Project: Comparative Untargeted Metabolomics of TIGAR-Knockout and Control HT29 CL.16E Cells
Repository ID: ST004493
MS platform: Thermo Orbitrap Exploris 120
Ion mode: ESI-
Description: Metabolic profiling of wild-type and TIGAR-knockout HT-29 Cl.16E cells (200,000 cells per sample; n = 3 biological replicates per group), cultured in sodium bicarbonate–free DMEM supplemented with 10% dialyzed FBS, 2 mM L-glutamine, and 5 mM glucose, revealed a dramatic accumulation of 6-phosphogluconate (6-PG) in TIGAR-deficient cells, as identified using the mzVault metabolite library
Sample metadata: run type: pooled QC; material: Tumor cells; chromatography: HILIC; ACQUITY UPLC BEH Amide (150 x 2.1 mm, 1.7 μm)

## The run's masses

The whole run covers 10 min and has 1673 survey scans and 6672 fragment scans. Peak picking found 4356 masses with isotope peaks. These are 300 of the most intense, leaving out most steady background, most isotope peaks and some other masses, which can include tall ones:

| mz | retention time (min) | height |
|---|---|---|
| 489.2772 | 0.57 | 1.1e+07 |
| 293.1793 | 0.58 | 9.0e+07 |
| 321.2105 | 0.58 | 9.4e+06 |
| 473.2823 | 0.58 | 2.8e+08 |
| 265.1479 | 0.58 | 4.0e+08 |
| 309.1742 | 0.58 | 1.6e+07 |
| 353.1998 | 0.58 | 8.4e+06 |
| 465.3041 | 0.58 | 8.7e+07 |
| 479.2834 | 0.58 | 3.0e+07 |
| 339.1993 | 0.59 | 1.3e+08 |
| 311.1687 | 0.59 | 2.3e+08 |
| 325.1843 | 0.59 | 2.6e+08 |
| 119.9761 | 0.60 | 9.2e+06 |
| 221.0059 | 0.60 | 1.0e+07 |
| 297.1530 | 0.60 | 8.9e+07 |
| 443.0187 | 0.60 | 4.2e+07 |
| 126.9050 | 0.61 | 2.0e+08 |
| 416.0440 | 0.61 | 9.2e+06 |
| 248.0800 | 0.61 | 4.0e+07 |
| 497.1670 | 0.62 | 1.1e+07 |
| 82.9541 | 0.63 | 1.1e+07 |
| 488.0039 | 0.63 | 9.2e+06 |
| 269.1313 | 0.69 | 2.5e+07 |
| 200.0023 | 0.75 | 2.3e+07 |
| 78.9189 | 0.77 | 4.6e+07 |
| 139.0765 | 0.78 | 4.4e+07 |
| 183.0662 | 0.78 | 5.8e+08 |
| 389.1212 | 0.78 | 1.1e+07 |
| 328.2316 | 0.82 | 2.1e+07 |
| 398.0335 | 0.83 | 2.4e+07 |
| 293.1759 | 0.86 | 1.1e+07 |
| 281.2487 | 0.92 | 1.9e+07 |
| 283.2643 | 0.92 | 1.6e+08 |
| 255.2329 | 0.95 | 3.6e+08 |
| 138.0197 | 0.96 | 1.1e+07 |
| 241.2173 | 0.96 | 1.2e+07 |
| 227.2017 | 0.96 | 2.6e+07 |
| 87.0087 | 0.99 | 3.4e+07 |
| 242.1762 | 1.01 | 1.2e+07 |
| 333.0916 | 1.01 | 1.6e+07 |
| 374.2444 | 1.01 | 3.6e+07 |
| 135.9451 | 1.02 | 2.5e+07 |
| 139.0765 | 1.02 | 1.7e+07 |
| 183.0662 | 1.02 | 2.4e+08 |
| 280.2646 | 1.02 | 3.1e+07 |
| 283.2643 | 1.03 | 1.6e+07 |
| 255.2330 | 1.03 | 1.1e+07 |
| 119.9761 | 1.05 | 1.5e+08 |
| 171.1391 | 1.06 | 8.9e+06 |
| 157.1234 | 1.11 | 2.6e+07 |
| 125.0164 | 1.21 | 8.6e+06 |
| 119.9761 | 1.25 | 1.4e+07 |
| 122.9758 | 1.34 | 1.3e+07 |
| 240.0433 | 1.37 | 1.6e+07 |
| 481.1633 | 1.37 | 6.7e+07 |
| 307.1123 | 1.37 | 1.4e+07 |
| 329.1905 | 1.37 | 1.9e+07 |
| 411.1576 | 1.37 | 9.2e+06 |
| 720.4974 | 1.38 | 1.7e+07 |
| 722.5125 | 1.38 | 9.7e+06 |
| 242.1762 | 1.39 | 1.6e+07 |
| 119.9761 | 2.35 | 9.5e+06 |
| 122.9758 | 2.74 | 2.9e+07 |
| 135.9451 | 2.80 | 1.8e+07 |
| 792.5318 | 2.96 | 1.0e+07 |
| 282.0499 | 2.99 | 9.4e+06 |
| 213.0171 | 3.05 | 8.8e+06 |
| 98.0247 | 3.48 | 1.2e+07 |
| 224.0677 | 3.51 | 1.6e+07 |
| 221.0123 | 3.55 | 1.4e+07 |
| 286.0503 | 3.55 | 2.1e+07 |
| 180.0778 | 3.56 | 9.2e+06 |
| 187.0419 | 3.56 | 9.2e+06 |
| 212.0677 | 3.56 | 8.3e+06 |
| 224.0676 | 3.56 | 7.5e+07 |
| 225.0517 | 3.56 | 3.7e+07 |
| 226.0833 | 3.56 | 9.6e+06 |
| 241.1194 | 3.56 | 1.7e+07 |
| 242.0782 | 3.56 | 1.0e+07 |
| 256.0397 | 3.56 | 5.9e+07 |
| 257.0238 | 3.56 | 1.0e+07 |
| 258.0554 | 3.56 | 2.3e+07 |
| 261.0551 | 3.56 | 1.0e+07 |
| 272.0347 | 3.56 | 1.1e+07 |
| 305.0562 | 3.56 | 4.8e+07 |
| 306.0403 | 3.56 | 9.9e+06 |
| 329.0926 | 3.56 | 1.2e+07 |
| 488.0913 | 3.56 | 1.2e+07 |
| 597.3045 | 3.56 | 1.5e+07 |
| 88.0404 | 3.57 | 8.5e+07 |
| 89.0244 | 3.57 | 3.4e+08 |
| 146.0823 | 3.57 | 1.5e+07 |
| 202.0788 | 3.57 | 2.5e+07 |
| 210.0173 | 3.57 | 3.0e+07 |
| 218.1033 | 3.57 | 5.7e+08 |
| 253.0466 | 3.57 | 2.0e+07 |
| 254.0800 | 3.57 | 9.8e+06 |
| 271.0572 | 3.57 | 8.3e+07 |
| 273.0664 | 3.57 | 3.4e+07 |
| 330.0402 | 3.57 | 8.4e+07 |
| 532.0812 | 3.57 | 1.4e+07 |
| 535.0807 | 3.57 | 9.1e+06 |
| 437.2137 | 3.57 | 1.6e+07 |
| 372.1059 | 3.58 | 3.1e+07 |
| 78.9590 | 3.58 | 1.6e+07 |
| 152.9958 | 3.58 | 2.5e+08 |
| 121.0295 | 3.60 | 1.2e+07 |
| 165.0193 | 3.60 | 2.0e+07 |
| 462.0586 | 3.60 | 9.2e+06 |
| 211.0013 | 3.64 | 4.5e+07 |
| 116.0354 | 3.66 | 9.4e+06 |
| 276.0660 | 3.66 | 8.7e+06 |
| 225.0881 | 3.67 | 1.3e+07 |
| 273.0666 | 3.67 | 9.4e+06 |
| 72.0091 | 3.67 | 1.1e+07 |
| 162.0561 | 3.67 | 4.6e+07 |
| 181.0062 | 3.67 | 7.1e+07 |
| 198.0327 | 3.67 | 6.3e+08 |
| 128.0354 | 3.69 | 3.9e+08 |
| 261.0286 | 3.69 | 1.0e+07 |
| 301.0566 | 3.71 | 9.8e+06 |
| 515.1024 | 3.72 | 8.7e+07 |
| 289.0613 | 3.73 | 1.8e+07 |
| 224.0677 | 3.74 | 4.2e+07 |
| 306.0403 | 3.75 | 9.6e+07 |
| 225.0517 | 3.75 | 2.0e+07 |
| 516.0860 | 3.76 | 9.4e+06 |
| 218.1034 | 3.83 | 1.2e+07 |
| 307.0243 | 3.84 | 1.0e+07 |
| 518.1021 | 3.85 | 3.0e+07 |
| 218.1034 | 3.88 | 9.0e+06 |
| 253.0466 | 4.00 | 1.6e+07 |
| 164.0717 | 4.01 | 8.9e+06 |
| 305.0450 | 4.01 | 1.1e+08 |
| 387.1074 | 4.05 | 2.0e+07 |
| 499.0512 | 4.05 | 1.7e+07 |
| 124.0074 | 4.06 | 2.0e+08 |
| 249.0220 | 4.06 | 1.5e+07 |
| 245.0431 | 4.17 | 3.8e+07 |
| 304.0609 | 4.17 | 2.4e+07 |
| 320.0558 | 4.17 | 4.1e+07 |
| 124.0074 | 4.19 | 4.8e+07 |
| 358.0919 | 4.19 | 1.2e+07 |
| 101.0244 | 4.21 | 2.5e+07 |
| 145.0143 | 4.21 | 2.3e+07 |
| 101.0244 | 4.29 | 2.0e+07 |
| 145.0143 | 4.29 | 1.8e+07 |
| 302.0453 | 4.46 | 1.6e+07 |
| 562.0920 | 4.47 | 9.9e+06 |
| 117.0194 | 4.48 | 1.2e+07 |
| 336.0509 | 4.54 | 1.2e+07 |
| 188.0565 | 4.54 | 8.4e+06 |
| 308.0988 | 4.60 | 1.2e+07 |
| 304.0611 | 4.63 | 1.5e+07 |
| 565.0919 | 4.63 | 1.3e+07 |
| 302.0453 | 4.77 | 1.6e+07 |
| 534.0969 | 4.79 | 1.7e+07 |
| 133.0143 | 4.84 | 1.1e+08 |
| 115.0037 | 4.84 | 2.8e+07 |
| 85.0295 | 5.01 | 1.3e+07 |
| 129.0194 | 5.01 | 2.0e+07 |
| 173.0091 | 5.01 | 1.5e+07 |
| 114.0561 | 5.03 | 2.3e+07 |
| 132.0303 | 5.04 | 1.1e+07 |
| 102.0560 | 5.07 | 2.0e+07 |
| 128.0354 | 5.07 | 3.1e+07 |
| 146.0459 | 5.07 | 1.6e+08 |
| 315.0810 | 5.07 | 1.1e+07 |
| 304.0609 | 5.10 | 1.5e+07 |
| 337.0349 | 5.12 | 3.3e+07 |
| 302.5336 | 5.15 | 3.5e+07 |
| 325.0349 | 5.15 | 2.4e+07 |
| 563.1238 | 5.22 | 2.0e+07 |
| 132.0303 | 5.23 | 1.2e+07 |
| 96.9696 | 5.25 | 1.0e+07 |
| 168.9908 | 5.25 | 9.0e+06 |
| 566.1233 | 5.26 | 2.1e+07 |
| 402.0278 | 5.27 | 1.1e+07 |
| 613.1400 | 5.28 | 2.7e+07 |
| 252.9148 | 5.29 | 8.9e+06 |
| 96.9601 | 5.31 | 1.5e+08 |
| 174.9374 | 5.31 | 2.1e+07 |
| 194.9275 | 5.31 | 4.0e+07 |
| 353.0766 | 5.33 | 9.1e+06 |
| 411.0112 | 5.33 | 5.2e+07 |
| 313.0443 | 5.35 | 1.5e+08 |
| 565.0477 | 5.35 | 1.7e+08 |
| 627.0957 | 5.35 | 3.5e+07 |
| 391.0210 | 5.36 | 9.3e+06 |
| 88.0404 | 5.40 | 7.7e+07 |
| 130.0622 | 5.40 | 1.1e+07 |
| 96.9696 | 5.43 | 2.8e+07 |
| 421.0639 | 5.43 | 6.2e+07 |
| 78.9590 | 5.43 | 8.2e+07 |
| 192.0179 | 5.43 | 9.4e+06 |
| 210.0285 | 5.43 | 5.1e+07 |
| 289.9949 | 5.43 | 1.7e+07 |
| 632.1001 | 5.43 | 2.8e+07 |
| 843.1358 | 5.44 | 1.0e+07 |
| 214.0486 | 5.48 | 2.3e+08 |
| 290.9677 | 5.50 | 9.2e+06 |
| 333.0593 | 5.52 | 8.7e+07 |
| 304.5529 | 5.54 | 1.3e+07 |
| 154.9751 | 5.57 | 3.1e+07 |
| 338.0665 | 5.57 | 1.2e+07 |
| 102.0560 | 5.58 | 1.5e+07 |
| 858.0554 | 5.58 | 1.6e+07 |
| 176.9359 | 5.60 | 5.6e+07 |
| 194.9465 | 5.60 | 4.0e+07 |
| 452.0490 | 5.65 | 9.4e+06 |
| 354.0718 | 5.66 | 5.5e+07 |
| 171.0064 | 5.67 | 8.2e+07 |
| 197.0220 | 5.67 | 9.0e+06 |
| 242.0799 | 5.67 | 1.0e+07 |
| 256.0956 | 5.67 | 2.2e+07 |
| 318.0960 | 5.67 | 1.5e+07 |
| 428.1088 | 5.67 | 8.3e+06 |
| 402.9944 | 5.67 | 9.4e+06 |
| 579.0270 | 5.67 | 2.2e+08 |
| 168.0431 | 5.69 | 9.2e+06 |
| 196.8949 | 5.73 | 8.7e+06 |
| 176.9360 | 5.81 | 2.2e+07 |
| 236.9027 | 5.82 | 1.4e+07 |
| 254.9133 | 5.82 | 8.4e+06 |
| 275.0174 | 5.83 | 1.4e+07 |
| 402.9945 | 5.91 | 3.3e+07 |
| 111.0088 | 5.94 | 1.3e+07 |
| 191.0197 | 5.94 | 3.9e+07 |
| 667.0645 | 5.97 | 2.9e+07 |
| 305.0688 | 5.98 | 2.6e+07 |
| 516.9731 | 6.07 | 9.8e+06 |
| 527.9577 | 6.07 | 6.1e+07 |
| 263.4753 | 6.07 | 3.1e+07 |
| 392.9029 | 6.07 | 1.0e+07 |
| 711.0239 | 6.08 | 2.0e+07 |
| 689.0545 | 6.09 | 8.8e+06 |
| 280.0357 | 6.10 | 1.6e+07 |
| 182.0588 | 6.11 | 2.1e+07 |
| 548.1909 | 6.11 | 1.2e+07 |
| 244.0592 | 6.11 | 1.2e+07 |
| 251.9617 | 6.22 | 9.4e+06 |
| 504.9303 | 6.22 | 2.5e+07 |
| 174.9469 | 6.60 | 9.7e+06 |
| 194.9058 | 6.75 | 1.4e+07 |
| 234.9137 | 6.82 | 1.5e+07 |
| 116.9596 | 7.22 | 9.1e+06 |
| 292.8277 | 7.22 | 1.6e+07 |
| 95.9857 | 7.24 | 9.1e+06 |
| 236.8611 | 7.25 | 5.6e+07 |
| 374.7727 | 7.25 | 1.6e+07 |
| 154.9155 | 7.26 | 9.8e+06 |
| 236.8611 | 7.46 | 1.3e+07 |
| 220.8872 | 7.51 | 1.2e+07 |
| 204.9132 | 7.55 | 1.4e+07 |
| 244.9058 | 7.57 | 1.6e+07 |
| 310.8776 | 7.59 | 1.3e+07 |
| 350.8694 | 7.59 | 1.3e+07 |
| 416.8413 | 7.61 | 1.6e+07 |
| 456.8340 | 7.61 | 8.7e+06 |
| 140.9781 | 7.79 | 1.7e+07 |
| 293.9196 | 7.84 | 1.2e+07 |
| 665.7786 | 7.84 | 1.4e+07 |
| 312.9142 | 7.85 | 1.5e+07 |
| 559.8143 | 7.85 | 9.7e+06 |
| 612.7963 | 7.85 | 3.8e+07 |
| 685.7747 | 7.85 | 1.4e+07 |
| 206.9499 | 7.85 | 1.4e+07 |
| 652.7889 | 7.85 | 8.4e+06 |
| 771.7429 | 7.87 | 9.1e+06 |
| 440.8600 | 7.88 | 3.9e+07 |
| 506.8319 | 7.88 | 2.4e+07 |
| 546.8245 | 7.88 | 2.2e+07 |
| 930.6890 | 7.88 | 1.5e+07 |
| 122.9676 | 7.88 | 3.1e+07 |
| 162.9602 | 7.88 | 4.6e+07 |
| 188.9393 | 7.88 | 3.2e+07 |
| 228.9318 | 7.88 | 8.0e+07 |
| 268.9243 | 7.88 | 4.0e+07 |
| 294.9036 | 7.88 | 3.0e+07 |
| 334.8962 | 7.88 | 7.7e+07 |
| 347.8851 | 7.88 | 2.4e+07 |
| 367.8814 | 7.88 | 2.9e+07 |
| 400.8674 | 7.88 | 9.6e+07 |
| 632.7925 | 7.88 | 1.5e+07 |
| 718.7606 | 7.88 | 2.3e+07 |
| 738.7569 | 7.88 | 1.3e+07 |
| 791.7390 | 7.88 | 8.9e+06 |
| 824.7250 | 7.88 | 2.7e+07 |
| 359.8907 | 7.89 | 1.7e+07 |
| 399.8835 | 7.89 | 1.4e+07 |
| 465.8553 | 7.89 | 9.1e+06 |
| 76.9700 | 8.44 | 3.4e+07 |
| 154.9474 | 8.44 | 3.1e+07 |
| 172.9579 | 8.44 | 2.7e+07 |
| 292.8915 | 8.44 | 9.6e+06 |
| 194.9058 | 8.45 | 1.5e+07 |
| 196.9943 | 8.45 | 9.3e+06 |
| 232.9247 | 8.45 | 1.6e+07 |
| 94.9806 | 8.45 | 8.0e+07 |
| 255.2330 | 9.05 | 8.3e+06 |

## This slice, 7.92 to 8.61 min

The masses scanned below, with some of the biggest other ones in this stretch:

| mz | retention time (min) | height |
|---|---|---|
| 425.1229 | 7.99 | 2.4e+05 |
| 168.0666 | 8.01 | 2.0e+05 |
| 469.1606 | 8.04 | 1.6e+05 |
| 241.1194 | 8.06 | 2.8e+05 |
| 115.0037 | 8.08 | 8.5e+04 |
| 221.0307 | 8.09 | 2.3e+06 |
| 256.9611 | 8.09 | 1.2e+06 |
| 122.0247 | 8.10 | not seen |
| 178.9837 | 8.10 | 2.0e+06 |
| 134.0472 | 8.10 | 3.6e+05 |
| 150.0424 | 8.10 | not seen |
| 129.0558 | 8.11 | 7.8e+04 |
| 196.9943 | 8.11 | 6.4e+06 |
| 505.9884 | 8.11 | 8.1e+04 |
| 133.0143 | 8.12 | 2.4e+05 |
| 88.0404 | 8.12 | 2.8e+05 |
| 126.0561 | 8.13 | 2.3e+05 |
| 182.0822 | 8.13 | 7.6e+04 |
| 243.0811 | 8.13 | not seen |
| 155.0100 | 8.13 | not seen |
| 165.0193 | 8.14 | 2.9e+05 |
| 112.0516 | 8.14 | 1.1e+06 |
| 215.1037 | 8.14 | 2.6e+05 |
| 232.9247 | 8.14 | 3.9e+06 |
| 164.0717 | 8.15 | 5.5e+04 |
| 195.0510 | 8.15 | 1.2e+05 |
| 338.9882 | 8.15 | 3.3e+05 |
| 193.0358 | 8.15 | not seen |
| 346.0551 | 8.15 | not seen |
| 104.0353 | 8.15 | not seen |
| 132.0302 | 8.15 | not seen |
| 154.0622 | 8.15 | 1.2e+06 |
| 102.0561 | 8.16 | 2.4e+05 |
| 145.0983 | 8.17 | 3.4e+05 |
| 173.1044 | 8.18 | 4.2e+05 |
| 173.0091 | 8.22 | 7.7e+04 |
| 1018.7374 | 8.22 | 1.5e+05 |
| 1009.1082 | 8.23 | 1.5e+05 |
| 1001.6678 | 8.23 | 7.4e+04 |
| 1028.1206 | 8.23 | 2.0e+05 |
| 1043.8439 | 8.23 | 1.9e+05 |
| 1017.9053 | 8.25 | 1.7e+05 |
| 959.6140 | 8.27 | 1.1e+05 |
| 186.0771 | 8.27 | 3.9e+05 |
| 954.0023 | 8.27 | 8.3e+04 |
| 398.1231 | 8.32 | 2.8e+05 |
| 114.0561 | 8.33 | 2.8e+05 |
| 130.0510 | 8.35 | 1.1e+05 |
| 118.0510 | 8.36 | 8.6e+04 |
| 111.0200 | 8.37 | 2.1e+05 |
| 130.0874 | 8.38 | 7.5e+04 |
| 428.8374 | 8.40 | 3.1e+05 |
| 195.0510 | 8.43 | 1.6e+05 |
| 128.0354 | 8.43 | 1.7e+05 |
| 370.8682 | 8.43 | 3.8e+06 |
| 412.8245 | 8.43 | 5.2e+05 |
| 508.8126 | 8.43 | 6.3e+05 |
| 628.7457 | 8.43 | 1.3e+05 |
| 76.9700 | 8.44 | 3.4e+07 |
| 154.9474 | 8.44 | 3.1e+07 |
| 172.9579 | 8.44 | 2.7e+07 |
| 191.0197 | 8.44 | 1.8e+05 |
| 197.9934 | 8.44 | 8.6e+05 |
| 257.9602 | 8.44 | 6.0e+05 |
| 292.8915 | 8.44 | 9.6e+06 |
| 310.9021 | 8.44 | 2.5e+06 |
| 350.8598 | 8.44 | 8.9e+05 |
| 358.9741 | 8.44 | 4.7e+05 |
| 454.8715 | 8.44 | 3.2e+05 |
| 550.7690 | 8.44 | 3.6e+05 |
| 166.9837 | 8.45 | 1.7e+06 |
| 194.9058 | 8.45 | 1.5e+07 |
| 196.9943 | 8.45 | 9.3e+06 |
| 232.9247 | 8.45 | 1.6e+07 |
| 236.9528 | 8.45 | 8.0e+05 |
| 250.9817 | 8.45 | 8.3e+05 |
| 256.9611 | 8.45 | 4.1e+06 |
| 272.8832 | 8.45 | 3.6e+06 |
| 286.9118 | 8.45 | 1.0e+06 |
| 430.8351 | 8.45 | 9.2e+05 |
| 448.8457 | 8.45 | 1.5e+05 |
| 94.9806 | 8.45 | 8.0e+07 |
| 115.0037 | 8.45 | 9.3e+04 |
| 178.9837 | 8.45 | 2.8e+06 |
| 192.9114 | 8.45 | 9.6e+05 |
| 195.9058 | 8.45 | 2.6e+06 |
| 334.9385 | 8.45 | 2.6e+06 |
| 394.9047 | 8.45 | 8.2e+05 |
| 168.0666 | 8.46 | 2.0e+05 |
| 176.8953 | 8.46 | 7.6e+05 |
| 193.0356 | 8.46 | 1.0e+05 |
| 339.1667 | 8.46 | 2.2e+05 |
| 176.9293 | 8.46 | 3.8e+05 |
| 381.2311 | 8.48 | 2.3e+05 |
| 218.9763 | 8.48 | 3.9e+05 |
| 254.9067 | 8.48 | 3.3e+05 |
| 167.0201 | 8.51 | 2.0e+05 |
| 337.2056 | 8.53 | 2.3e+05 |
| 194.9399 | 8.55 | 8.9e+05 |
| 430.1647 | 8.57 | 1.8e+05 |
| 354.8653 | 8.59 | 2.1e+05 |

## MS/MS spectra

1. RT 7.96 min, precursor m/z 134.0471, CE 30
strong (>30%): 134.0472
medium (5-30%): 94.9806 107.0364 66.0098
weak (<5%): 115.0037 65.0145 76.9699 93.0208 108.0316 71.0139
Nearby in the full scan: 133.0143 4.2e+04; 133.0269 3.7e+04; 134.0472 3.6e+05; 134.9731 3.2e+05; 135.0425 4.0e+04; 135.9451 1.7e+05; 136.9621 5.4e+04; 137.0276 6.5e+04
The ion is C5H4N5-.

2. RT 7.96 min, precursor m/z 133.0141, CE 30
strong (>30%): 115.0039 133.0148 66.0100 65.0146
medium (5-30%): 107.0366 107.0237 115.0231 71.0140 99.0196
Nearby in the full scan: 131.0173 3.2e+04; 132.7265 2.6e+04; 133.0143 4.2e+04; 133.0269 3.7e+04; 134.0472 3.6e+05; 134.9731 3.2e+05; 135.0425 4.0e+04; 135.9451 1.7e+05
The ion is C4H5O5-. The spectrum may be mixed.

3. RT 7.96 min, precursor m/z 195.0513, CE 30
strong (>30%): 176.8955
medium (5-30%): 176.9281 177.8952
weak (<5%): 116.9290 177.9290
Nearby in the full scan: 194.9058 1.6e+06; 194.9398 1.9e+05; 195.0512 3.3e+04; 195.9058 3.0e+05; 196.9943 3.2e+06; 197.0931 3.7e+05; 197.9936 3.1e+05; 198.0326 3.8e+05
Ion formula probably C6H11O7-. The spectrum may be mixed.

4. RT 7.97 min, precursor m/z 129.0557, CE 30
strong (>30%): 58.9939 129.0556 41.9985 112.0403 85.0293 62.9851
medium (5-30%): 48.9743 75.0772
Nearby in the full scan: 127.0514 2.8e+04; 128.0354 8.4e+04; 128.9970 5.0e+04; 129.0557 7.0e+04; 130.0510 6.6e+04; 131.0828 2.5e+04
Ion formula probably C6H9O3-.

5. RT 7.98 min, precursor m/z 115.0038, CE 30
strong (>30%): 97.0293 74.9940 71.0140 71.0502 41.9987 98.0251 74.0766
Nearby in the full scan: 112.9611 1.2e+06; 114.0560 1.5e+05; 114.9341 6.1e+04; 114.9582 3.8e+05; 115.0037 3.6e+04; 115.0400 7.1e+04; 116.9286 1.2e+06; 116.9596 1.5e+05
The ion is C4H3O4-. The spectrum may be mixed.

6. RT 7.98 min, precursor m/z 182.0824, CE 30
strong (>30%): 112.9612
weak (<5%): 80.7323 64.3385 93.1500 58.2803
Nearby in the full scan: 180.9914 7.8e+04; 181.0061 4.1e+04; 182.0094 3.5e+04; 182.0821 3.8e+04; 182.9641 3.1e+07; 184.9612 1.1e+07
Ion formula probably C9H12NO3-. This ion alone may not settle the call. Much of the strong signal is not assigned to this ion. The spectrum may be mixed.

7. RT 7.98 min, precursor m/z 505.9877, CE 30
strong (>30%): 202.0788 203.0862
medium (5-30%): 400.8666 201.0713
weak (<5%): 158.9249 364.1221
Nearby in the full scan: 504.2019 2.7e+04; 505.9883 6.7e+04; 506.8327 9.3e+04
Reads as copper adduct ion (CuC13H18N3O12Cl-). Confidence 0.57.

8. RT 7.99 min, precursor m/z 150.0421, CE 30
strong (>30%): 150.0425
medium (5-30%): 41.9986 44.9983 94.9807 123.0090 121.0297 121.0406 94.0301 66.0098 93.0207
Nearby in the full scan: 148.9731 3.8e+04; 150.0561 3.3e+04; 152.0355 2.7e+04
Ion C5H4N5O-, likely [M-H]- of C5H5N5O; structure open.

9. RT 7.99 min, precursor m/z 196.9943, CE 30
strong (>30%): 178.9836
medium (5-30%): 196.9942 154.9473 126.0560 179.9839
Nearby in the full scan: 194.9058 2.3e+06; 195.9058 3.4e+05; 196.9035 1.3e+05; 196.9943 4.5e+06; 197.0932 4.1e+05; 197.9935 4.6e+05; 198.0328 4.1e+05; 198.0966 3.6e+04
Losses from the precursor: H2O to 178.9836, C3H6 to 154.9473. Candidate ion formulas, none certain: C5H9O4S2- 0.24. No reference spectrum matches.

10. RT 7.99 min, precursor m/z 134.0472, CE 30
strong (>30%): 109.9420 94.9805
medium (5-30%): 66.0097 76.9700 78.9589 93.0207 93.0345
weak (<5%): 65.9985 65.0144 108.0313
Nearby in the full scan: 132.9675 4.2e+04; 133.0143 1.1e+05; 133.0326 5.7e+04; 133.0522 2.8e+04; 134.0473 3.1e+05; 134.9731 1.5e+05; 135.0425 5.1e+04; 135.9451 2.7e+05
Ion formula probably C5H4N5-. Much of the strong signal is not assigned to this ion.

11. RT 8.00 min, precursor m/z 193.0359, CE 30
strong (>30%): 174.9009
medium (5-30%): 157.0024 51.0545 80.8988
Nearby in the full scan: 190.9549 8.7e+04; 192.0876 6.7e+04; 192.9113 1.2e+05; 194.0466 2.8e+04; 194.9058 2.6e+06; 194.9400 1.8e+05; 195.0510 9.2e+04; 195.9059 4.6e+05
Likely inorganic or metal-containing ion. Confidence 0.65.

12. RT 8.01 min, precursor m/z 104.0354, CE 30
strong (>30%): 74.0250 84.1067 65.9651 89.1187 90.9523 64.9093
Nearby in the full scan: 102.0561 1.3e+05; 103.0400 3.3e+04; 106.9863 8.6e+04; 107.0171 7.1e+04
Tentatively SERINE, NC(CO)C(=O)O (C3H7NO3, [M-H]-). Much of the strong signal is not assigned to this ion.

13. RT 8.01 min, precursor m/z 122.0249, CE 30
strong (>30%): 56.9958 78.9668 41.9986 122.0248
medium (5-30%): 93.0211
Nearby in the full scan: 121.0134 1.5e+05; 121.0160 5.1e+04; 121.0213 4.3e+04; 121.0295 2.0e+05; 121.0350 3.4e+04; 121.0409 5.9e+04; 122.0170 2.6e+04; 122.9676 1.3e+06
The ion is C6H4NO2-.

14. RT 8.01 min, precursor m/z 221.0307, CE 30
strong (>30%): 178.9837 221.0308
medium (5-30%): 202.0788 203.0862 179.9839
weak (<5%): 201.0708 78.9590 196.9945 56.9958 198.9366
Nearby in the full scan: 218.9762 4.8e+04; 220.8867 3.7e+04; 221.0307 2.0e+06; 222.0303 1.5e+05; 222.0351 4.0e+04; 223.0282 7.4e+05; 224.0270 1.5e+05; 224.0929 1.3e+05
Losses from the precursor: C3H6 to 178.9837. Candidate ion formulas, none certain: C7H9O8- 0.65. Top candidate: [M-H]- of C7H10O8. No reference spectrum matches.

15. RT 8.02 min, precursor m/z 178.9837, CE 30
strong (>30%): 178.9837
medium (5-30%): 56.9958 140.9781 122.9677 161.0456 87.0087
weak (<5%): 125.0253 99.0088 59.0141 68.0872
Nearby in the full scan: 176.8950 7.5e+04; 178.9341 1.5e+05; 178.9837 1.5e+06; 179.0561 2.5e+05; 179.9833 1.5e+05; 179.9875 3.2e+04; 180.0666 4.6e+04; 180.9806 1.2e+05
Formula: undetermined. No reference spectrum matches.

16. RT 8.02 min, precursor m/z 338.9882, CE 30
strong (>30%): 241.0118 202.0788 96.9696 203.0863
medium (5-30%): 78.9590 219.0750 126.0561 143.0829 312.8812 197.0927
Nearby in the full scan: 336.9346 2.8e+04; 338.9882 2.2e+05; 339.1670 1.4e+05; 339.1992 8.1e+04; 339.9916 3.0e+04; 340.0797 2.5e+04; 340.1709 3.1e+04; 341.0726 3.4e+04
Ion formula probably C6H13O12P2-. This spectrum alone may not be enough to confirm it. The spectrum may be mixed.

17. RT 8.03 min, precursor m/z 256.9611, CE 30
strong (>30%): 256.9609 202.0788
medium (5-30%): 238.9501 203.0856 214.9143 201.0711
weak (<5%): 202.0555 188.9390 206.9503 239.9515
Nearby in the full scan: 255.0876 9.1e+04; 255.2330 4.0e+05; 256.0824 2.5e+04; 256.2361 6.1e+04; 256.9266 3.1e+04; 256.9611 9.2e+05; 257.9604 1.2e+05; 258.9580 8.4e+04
Losses from the precursor: H2O to 238.9501, C3H6 to 214.9143. Formula: undetermined. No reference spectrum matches.

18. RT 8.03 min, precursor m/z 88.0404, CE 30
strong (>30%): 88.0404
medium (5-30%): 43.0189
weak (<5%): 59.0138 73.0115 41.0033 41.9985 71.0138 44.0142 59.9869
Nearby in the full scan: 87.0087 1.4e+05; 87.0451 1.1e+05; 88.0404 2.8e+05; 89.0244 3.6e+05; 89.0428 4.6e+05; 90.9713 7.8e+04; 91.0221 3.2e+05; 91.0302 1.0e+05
Losses from the precursor: NH3 to 71.0138, CH3NO to 43.0189, C2H6O to 41.9985. Fragments with one fitting formula: 71.0138 C3H3O2-, 59.0138 C2H3O2-, 43.0189 C2H3O-, 41.0033 C2HO-. Formula: undetermined. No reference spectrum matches.

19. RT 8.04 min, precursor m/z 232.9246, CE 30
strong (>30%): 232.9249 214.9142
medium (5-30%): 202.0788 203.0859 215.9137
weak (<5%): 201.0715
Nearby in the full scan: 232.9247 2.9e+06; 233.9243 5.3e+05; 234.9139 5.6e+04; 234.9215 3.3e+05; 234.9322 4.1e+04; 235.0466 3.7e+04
Likely inorganic or metal-containing ion. Confidence 0.80.

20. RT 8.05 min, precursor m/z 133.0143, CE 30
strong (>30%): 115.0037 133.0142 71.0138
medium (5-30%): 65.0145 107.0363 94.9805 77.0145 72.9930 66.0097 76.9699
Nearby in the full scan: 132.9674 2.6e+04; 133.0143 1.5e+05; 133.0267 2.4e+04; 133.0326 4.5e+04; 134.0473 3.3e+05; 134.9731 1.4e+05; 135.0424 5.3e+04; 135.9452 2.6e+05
The ion is C4H5O5-. Confidence 1.00. Class: Hydroxy acids and derivatives.
Annotated peaks: 71.0138 C3H3O2- (loss of CH2O3) | 72.9930 C2HO3- (loss of C2H4O2) | 115.0037 C4H3O4- (loss of H2O) | 133.0142 C4H5O5- precursor

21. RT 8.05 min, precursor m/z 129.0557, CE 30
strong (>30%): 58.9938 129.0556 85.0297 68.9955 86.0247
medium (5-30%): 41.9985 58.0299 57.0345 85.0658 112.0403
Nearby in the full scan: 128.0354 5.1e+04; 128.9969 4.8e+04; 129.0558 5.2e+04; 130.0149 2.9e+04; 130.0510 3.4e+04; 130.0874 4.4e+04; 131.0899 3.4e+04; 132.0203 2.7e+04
The ion is C6H9O3-.

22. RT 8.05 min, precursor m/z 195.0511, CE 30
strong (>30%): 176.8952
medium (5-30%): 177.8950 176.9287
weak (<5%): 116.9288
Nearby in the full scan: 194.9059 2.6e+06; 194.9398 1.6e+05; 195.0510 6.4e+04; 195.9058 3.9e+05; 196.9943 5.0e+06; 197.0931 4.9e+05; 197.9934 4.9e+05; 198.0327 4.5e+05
Ion formula probably C6H11O7-. The spectrum may be mixed.

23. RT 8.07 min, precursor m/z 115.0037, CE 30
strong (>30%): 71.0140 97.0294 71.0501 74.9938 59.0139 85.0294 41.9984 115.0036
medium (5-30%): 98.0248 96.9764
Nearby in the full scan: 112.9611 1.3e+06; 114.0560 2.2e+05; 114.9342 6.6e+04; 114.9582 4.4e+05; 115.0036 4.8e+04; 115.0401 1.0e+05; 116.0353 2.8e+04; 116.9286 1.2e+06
The ion is C4H3O4-. The spectrum may be mixed.

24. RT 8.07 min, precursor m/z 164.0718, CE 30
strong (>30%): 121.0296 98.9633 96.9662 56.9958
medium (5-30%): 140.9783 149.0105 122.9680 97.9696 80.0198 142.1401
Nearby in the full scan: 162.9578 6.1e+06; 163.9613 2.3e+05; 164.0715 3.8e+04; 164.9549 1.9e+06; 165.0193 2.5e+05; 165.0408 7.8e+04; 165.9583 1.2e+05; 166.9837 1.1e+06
Tentatively Phenylalanine, NC(Cc1ccccc1)C(=O)O (C9H11NO2, [M-H]-). The spectrum may be mixed.

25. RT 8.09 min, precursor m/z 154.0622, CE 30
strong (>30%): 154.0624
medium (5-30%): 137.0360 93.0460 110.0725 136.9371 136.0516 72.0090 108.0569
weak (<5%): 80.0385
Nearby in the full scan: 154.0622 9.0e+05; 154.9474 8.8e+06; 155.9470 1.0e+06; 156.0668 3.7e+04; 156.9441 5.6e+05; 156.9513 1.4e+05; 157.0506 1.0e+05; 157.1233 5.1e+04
Neutral formula C6H9N3O2 ([M-H]-); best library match histidine, SMILES [nH]1cnc(CC(N)C(=O)O)c1. Class: Organic acids and derivatives > Carboxylic acids and derivatives.
Annotated peaks: 72.0090 C2H2NO2- (loss of C4H6N2) | 80.0385 C4H4N2-• | 93.0460 C5H5N2- (loss of CH3NO2) | 108.0569 C5H6N3- (loss of CH2O2) | 110.0725 C5H8N3- (loss of CO2) | 136.0516 C6H6N3O- (loss of H2O) | 137.0360 C6H5N2O2- (loss of NH3) | 154.0624 C6H8N3O2- precursor

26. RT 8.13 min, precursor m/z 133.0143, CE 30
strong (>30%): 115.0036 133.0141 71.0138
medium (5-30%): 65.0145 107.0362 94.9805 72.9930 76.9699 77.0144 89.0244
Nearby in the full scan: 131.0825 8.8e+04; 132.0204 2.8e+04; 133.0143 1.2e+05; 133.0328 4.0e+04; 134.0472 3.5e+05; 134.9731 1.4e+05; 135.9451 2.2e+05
The ion is C4H5O5-. Confidence 1.00. Class: Hydroxy acids and derivatives.
Annotated peaks: 71.0138 C3H3O2- (loss of CH2O3) | 72.9930 C2HO3- (loss of C2H4O2) | 89.0244 C3H5O3- (loss of CO2) | 115.0036 C4H3O4- (loss of H2O) | 133.0141 C4H5O5- precursor

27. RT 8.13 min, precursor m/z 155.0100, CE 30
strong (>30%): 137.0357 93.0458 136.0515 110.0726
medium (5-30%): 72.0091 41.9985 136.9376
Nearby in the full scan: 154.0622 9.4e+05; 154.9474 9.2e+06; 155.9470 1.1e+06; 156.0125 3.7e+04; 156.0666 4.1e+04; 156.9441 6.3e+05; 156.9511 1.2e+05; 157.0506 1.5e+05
Fragments with one fitting formula: 72.0091 C2H2NO2-. Formula: undetermined. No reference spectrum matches.

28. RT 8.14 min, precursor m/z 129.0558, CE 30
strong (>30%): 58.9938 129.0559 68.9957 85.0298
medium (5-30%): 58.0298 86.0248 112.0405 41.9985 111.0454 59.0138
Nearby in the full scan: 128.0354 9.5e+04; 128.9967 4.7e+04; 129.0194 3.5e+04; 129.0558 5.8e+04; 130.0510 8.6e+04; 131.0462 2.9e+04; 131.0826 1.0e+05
The ion is C6H9O3-. The spectrum may be mixed.

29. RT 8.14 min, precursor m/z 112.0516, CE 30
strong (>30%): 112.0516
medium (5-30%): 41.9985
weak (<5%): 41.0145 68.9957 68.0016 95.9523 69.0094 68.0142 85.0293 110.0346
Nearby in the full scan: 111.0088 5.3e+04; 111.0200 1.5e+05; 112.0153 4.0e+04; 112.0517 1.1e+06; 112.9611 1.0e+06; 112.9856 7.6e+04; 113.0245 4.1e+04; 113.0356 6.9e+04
Ion C4H6N3O-, likely [M-H]- of C4H7N3O; structure open. Confidence 0.99.
Annotated peaks: 41.9985 CNO- (loss of C3H6N2) | 68.0016 C2N2O-• | 68.0142 C3H2NO- (loss of CH4N2) | 69.0094 C2HN2O- (loss of C2H5N) | 112.0516 C4H6N3O- precursor
Possible structures for C4H7N3O [M-H]- (probability): 0.11 Creatinine, CN1CC(=O)NC1=N | 0.89 other

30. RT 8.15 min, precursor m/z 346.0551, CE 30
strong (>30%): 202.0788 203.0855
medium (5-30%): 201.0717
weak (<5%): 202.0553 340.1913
Ion formula probably C10H13N5O7P-. Much of the strong signal is not assigned to this ion.

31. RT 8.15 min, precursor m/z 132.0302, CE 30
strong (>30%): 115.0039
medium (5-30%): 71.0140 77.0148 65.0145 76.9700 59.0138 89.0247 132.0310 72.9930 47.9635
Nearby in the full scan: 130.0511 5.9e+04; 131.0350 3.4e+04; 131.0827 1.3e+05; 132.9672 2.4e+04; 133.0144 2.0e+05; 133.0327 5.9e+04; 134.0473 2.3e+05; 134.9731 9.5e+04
The ion is C4H6NO4-. Confidence 1.00.
Annotated peaks: 59.0138 C2H3O2- (loss of C2H3NO2) | 71.0140 C3H3O2- (loss of CH3NO2) | 72.9930 C2HO3- (loss of C2H5NO) | 89.0247 C3H5O3- (loss of HNCO) | 115.0039 C4H3O4- (loss of NH3) | 132.0310 C4H6NO4- precursor

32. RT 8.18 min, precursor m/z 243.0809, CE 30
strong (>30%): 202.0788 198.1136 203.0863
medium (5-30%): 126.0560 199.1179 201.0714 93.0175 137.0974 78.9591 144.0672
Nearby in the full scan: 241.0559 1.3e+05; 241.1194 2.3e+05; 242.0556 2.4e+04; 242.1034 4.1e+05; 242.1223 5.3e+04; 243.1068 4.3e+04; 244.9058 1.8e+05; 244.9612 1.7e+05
Losses from the precursor: C2H2O to 201.0714. Fragments with one fitting formula: 137.0974 C9H13O-, 126.0560 C6H8NO2-. Formula: undetermined. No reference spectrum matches.

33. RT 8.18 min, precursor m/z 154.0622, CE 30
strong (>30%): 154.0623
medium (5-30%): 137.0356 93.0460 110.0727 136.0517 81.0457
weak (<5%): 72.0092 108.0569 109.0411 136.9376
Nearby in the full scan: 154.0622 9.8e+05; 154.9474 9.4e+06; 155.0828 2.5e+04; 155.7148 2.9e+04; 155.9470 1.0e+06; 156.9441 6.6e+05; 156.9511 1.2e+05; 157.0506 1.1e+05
C6H9N3O2, seen as [M-H]-. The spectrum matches histidine, NC(Cc1c[nH]cn1)C(=O)O (MSI level 2). Compound class: Organic acids and derivatives > Carboxylic acids and derivatives.
Annotated peaks: 72.0092 C2H2NO2- (loss of C4H6N2) | 81.0457 C4H5N2- (*Cc1c[nH]cn1) | 93.0460 C5H5N2- (loss of CH3NO2) | 108.0569 C5H6N3- (loss of CH2O2) | 109.0411 C5H5N2O- (loss of CH3NO) | 110.0727 C5H8N3- (loss of CO2) | 136.0517 C6H6N3O- (loss of H2O) | 137.0356 C6H5N2O2- (loss of NH3) | 154.0623 C6H8N3O2- precursor

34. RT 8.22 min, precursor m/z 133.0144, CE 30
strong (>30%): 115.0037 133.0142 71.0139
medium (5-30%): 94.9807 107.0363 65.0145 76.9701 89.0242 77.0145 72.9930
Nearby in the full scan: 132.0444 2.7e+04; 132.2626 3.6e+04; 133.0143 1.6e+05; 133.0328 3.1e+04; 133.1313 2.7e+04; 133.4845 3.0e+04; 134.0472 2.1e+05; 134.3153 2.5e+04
The ion is C4H5O5-. Confidence 1.00. Class: Hydroxy acids and derivatives.
Annotated peaks: 71.0139 C3H3O2- (loss of CH2O3) | 72.9930 C2HO3- (loss of C2H4O2) | 89.0242 C3H5O3- (loss of CO2) | 115.0037 C4H3O4- (loss of H2O) | 133.0142 C4H5O5- precursor

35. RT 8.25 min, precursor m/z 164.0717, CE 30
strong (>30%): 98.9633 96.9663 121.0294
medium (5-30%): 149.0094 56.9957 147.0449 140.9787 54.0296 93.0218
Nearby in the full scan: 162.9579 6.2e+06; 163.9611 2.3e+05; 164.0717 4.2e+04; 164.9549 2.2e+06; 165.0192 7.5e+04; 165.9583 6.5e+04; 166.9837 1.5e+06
The ion is C9H10NO2-. The spectrum may be mixed.

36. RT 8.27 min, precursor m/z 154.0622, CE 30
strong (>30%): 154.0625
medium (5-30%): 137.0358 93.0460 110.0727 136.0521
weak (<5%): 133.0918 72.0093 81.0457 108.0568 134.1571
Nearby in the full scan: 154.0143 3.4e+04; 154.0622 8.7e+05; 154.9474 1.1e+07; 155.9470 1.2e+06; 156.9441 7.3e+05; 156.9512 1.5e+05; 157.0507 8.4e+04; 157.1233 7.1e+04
histidine, C6H9N3O2, [M-H]-, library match (level 2). SMILES c1(CC(N)C(=O)O)c[nH]cn1. Compound class: Organic acids and derivatives > Carboxylic acids and derivatives.
Annotated peaks: 72.0093 C2H2NO2- (loss of C4H6N2) | 81.0457 C4H5N2- (*Cc1c[nH]cn1) | 93.0460 C5H5N2- (loss of CH3NO2) | 108.0568 C5H6N3- (loss of CH2O2) | 110.0727 C5H8N3- (loss of CO2) | 136.0521 C6H6N3O- (loss of H2O) | 137.0358 C6H5N2O2- (loss of NH3) | 154.0625 C6H8N3O2- precursor

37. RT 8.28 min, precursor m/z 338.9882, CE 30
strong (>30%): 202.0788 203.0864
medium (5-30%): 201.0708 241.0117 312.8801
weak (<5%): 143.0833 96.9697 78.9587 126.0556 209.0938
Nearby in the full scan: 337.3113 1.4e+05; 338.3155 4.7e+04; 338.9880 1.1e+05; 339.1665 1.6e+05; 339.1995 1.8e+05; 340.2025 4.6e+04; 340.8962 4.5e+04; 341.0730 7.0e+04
Ion formula probably C6H13O12P2-. Much of the strong signal is not assigned to this ion. The spectrum may be mixed.

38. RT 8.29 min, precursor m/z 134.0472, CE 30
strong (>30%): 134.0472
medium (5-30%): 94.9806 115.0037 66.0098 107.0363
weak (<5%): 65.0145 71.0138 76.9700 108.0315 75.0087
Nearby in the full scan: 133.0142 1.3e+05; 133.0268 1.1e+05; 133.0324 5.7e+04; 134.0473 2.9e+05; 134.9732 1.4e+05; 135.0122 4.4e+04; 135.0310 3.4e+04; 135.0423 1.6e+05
The ion is C5H4N5-.

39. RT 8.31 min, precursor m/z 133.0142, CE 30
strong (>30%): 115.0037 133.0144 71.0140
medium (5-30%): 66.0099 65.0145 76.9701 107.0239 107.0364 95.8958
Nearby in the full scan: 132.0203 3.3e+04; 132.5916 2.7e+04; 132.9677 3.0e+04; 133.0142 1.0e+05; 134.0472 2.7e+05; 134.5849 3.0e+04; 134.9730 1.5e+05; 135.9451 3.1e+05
The ion is C4H5O5-. Confidence 1.00.
Annotated peaks: 71.0140 C3H3O2- (loss of CH2O3) | 115.0037 C4H3O4- (loss of H2O) | 133.0144 C4H5O5- precursor

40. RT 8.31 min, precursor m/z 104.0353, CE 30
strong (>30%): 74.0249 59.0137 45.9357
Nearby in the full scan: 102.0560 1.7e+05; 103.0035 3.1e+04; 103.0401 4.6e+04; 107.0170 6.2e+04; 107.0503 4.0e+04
Ion C3H6NO3-, likely [M-H]- of C3H7NO3; structure open. Confidence 0.94.
Annotated peaks: 59.0137 C2H3O2- (loss of CH3NO) | 74.0249 C2H4NO2- (loss of CH2O)
Possible structures for C3H7NO3 [M-H]- (probability): 0.11 N,2-dihydroxy-N-methylacetamide, CN(O)C(=O)CO (in silico) | 0.06 SERINE, NC(CO)C(=O)O | 0.83 other

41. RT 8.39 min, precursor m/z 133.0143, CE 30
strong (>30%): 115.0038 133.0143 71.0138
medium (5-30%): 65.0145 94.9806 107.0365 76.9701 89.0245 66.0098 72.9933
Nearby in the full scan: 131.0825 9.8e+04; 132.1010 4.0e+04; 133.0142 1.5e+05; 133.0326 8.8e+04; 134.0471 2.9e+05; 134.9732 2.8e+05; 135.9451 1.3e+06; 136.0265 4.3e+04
The ion is C4H5O5-. Confidence 1.00. Class: Hydroxy acids and derivatives.
Annotated peaks: 71.0138 C3H3O2- (loss of CH2O3) | 72.9933 C2HO3- (loss of C2H4O2) | 89.0245 C3H5O3- (loss of CO2) | 115.0038 C4H3O4- (loss of H2O) | 133.0143 C4H5O5- precursor

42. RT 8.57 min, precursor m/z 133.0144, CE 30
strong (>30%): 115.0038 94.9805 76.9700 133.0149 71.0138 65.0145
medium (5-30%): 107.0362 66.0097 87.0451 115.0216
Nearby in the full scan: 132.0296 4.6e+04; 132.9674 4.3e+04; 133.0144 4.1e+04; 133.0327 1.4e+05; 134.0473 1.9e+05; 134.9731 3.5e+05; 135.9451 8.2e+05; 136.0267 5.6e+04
The ion is C4H5O5-. The spectrum may be mixed.

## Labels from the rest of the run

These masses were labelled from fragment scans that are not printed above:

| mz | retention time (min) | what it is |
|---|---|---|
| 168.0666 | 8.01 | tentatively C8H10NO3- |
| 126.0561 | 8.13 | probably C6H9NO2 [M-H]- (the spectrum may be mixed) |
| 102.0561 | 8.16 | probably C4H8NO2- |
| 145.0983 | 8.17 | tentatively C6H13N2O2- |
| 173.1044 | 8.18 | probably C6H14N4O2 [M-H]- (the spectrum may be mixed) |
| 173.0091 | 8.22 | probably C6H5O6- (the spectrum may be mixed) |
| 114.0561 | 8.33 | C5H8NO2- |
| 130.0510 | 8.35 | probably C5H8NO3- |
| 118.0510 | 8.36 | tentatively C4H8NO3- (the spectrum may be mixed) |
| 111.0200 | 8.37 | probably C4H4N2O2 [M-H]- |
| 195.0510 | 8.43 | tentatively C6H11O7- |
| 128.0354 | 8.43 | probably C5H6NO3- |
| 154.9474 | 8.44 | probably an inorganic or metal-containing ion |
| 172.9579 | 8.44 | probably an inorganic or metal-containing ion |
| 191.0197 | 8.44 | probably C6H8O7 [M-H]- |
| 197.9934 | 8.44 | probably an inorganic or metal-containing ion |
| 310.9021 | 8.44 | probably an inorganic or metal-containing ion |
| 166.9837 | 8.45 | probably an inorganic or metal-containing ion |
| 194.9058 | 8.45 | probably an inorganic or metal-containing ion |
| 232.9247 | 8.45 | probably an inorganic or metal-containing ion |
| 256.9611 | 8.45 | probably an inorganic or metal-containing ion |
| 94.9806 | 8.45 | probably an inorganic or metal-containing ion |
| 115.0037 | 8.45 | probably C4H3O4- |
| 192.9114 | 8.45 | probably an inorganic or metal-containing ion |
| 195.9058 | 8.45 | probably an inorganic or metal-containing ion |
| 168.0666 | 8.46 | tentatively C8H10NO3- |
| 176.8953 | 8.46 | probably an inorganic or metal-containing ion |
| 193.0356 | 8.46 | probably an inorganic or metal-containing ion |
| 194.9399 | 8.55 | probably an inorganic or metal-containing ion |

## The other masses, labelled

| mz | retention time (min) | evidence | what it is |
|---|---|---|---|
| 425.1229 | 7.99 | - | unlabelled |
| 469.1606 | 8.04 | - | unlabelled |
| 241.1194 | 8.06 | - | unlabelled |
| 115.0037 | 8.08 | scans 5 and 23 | probably C4H3O4- (the spectrum may be mixed) |
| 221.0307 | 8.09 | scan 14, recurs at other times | unlabelled (perhaps background, or a peak's tail) |
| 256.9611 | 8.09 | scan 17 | unlabelled |
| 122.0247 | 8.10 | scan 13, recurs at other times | probably C6H4NO2- (not in the survey scan, so doubtful) (perhaps background, or a peak's tail) |
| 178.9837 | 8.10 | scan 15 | unlabelled |
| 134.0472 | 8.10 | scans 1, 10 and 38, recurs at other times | probably C5H4N5- (perhaps background, or a peak's tail) |
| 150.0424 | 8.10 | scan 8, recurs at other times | probably C5H5N5O [M-H]- (not in the survey scan, so doubtful) (perhaps background, or a peak's tail) |
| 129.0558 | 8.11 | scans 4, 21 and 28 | tentatively C6H9O3- |
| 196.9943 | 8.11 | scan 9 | unlabelled |
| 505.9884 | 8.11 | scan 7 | probably a copper adduct ion |
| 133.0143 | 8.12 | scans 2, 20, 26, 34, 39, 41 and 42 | probably C4H5O5- (the spectrum may be mixed) |
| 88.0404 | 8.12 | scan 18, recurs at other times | unlabelled (perhaps background, or a peak's tail) |
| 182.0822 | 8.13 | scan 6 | tentatively C9H12NO3- (the spectrum may be mixed) |
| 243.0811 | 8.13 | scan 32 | unlabelled |
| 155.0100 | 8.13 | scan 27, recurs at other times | unlabelled (perhaps background, or a peak's tail) |
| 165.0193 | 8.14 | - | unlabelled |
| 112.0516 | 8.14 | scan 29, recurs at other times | probably C4H7N3O [M-H]- (perhaps background, or a peak's tail) |
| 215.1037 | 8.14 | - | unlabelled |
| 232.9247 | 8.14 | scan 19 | probably an inorganic or metal-containing ion |
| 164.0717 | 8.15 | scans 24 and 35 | tentatively Phenylalanine, C9H11NO2 [M-H]- (the spectrum may be mixed) |
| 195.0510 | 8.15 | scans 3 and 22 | tentatively C6H11O7- (the spectrum may be mixed) |
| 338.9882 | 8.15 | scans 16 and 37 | tentatively C6H13O12P2- (the spectrum may be mixed) |
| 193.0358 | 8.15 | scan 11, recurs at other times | probably an inorganic or metal-containing ion (not in the survey scan, so doubtful) (perhaps background, or a peak's tail) |
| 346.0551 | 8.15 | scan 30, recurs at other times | tentatively C10H13N5O7P- (the spectrum may be mixed) (not in the survey scan, so doubtful) (perhaps background, or a peak's tail) |
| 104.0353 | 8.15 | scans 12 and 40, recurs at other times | tentatively SERINE, C3H7NO3 [M-H]- (the spectrum may be mixed) (not in the survey scan, so doubtful) (perhaps background, or a peak's tail) |
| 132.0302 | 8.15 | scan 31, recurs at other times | C4H6NO4- (not in the survey scan, so doubtful) (perhaps background, or a peak's tail) |
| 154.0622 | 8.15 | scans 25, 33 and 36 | putatively histidine, C6H9N3O2 [M-H]- |
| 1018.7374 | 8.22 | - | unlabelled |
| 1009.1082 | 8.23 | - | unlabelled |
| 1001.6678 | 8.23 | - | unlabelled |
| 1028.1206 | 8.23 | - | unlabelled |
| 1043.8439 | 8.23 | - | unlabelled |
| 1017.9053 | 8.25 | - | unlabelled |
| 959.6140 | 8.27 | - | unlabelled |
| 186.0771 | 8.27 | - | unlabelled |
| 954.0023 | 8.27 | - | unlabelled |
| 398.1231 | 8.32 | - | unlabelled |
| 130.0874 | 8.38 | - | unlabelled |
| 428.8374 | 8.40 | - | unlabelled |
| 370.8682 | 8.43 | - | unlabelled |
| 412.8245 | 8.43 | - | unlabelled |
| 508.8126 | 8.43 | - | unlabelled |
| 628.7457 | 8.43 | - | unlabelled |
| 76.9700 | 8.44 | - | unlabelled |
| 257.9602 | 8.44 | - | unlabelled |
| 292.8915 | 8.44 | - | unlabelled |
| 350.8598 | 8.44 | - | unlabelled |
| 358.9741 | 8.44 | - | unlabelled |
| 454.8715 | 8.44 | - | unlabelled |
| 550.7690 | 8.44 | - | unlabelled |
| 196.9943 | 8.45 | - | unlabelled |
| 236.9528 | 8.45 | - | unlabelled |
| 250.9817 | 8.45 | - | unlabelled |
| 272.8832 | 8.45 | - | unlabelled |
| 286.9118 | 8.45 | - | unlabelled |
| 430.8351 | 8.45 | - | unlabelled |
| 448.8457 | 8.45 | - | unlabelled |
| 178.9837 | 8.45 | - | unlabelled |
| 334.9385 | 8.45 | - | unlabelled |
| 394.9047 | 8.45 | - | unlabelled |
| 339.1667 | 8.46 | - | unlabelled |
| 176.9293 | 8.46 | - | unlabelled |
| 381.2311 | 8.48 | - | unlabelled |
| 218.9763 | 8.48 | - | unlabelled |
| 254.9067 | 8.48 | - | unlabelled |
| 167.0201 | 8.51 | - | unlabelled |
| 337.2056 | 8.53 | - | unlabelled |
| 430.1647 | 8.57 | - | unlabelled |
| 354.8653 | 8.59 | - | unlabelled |